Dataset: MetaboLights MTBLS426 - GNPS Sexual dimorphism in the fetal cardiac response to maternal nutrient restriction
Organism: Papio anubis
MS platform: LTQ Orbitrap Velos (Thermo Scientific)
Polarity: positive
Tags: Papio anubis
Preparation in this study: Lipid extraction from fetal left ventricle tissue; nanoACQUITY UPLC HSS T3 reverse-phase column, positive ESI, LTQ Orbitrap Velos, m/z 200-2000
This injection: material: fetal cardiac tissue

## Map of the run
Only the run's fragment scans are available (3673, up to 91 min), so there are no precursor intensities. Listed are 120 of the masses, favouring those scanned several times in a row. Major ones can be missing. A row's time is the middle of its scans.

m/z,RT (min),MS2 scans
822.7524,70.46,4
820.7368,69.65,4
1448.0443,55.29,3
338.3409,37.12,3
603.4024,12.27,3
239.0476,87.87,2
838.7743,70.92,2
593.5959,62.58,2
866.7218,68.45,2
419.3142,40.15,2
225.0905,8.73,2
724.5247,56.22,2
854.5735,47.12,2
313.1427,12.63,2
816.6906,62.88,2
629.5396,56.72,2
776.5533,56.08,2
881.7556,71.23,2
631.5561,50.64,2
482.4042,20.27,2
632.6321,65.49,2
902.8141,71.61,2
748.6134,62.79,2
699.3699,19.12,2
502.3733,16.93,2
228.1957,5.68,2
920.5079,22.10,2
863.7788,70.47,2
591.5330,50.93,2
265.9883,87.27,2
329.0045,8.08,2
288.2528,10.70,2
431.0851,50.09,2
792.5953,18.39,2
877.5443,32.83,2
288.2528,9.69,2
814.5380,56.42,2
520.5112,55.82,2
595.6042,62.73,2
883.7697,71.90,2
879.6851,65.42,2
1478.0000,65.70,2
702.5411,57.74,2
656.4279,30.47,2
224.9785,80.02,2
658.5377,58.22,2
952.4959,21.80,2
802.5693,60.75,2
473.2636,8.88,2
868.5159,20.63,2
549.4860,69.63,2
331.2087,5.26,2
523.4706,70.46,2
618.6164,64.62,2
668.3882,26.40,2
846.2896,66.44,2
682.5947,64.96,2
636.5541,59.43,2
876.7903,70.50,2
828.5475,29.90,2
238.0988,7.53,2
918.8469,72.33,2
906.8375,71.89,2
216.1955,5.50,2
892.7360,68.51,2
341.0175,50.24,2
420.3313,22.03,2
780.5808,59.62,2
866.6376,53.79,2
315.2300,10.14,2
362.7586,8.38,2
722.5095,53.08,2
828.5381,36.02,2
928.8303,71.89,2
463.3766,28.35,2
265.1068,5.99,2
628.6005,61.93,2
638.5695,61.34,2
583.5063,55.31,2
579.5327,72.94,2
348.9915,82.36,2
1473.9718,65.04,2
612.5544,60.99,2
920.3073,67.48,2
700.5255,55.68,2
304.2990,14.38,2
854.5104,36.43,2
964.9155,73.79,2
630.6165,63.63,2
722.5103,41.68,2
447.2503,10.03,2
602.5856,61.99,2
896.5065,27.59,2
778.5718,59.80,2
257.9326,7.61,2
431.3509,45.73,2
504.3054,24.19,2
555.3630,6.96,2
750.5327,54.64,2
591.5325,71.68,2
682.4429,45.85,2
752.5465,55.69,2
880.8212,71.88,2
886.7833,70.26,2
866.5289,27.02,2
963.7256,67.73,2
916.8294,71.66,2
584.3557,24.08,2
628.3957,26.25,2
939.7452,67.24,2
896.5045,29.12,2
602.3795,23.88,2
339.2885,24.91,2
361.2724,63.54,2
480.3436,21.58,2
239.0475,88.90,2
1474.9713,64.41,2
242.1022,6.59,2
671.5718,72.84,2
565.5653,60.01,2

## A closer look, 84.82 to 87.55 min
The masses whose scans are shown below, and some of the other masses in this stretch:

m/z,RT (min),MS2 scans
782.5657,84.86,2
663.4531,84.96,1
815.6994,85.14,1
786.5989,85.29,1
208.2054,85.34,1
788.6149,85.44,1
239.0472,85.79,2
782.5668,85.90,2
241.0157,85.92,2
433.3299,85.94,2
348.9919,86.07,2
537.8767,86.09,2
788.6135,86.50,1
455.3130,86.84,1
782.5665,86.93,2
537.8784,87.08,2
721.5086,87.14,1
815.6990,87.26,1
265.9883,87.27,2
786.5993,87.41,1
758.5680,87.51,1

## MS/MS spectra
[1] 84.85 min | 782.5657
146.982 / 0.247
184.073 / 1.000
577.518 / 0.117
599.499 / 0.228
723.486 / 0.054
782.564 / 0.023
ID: Ion formula C42H82NNaO8P+; adduct and structure open. (p = 0.97). Likely class: Glycerophospholipids.
Fragment ions:
m/z 782.564 C42H82NNaO8P+ precursor
m/z 599.499 C37H68NaO4+
m/z 146.982 C2H5NaO4P+

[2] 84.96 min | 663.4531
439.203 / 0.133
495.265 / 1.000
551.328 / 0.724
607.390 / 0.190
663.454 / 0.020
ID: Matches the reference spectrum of Tris(2,4-di-tert-butylphenyl)phosphate. Formula C42H63O4P, ion [M+H]+, structure CC(C)(C)c1ccc(OP(=O)(Oc2ccc(C(C)(C)C)cc2C(C)(C)C)Oc2ccc(C(C)(C)C)cc2C(C)(C)C)c(C(C)(C)C)c1. Compound class: Organic acids and derivatives > Organic phosphoric acids and derivatives.
Fragment ions:
m/z 663.454 C42H64O4P+ precursor
m/z 607.390 C38H56O4P+ loss of C4H8
m/z 551.328 C34H48O4P+
m/z 495.265 C30H40O4P+
m/z 439.203 C26H32O4P+

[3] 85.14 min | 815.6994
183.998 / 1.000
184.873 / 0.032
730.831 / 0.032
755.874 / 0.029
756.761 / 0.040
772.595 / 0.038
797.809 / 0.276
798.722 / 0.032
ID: Tentative composition C47H96N2O6P+. This ion alone may not settle the call. Much of the strong signal is not assigned to this ion.

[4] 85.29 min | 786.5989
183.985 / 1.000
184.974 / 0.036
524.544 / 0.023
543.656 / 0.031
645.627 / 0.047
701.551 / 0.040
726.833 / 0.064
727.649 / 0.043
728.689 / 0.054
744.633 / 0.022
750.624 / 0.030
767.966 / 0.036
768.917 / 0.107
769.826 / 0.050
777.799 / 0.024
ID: Tentative composition C44H85NO8P+. Much of the strong signal is not assigned to this ion.

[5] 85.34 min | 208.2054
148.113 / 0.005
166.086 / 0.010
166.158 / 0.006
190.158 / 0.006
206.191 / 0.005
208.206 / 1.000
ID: Tentative composition C14H26N+.

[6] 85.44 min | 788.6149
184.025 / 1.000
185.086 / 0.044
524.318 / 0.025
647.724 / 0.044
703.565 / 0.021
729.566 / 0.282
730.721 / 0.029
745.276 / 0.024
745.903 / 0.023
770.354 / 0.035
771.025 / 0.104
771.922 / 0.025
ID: Tentative composition C44H87NO8P+.

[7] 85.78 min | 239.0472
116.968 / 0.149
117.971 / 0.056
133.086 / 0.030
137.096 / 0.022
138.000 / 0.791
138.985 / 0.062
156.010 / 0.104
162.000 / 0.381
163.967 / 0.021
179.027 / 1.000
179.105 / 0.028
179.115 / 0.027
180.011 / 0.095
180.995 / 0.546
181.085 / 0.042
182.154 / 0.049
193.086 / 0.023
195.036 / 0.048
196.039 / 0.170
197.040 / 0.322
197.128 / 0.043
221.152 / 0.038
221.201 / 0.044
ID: Precursor loses C2H4O2 to 179.027. Formula candidates: C10H11N2O3S+, score 0.25. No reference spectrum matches.

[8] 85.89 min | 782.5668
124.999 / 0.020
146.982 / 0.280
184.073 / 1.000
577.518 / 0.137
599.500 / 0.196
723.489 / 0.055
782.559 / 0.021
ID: Ion formula C42H82NNaO8P+; adduct and structure open. (p = 0.97). Likely class: Glycerophospholipids.
Fragment ions:
m/z 782.559 C42H82NNaO8P+ precursor
m/z 146.982 C2H5NaO4P+

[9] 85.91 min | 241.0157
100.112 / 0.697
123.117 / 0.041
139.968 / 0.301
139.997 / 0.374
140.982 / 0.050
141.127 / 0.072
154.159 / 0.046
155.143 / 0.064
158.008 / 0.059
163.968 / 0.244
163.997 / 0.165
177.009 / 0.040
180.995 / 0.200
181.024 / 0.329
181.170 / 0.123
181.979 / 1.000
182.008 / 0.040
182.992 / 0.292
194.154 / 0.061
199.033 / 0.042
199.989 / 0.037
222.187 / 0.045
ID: Reads as calcium adduct ion (CaC4H13N2O5S+). (p = 0.69)

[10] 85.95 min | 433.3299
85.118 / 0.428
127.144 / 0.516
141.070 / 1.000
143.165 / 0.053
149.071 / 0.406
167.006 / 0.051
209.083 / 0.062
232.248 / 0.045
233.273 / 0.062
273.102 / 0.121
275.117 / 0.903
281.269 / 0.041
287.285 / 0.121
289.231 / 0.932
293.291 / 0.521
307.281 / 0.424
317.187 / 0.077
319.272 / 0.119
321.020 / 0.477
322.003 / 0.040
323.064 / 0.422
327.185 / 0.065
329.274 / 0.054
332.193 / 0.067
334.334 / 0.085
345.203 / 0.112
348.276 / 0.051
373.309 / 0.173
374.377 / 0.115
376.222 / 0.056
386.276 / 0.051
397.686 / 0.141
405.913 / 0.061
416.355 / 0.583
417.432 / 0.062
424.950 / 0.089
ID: Tentative composition C27H45O4+. Much of the strong signal is not assigned to this ion.

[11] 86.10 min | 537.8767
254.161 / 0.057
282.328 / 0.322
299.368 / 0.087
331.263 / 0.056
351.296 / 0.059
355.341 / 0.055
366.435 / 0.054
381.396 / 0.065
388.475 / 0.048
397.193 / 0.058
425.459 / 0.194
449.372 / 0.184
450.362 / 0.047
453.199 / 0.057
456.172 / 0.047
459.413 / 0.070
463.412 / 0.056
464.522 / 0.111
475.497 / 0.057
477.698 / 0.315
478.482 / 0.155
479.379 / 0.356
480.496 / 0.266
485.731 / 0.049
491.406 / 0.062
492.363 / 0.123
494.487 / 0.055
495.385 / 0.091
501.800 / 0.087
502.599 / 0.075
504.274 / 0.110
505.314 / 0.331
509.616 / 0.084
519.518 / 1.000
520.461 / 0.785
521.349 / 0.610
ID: Reads as inorganic or metal-containing ion. This scan alone may not settle the call. (p = 0.78)

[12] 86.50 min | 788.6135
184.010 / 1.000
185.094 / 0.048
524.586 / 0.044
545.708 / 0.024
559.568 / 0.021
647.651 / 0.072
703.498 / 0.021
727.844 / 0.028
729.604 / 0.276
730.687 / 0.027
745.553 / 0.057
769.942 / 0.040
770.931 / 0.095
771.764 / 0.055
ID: Tentative composition C44H87NO8P+.

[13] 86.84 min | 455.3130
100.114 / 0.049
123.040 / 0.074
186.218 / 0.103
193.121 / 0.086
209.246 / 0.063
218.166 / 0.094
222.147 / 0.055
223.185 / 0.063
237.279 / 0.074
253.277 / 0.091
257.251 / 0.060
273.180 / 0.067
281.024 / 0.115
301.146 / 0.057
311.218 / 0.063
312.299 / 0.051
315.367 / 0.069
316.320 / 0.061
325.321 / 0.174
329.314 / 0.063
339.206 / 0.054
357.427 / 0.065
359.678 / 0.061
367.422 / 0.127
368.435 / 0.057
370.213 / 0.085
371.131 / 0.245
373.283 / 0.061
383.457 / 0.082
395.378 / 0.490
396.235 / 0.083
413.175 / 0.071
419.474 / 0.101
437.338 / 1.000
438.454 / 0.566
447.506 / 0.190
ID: Tentative composition C27H44NaO4+. This scan alone may not settle the call. Much of the strong signal is not assigned to this ion.

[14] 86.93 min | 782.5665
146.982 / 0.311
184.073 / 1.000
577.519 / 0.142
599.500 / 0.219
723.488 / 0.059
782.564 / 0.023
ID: Ion formula C42H82NNaO8P+; adduct and structure open. (p = 0.97). Likely class: Glycerophospholipids.
Fragment ions:
m/z 782.564 C42H82NNaO8P+ precursor
m/z 146.982 C2H5NaO4P+

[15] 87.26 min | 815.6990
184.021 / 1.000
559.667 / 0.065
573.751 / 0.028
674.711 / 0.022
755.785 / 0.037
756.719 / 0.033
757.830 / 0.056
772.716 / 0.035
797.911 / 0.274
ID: Tentative composition C47H96N2O6P+. This ion alone may not settle the call. Much of the strong signal is not assigned to this ion.

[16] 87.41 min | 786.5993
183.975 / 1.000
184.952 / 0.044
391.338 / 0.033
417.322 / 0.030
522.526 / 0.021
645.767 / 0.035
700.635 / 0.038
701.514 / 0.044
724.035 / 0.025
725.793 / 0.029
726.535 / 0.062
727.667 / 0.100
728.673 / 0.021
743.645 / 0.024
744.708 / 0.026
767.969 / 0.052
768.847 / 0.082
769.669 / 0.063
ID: Tentative composition C44H85NO8P+.

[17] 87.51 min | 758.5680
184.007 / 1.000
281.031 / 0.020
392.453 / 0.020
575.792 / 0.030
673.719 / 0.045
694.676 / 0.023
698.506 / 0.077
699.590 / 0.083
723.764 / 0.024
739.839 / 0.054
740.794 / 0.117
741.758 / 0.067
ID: Tentative composition C42H81NO8P+. (p = 0.88) Likely class: Glycerophospholipids.

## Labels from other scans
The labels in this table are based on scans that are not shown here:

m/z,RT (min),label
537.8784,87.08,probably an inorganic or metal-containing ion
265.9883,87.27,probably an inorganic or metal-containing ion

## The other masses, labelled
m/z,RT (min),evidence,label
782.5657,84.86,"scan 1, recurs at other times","C42H82NNaO8P+ (perhaps background, or a peak's tail)"
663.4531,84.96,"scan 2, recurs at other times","putatively Tris(2,4-di-tert-butylphenyl)phosphate, C42H63O4P [M+H]+, usually a lab contaminant (perhaps background, or a peak's tail)"
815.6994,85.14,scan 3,tentatively C47H96N2O6P+ (the spectrum may be mixed)
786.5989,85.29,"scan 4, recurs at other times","tentatively C44H85NO8P+ (the spectrum may be mixed) (perhaps background, or a peak's tail)"
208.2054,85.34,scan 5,tentatively C14H26N+
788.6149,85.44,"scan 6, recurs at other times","tentatively C44H87NO8P+ (perhaps background, or a peak's tail)"
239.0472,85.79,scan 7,unassigned
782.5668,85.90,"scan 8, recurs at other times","C42H82NNaO8P+ (perhaps background, or a peak's tail)"
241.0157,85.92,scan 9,probably a calcium adduct ion
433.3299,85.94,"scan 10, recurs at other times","tentatively C27H45O4+ (the spectrum may be mixed) (perhaps background, or a peak's tail)"
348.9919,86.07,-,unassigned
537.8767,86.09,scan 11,probably an inorganic or metal-containing ion
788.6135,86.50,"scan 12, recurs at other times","tentatively C44H87NO8P+ (perhaps background, or a peak's tail)"
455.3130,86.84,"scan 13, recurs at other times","tentatively C27H44NaO4+ (the spectrum may be mixed) (perhaps background, or a peak's tail)"
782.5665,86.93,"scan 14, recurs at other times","C42H82NNaO8P+ (perhaps background, or a peak's tail)"
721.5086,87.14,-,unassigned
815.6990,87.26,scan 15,tentatively C47H96N2O6P+ (the spectrum may be mixed)
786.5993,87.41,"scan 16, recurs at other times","tentatively C44H85NO8P+ (perhaps background, or a peak's tail)"
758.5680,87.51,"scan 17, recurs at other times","tentatively C42H81NO8P+ (perhaps background, or a peak's tail)"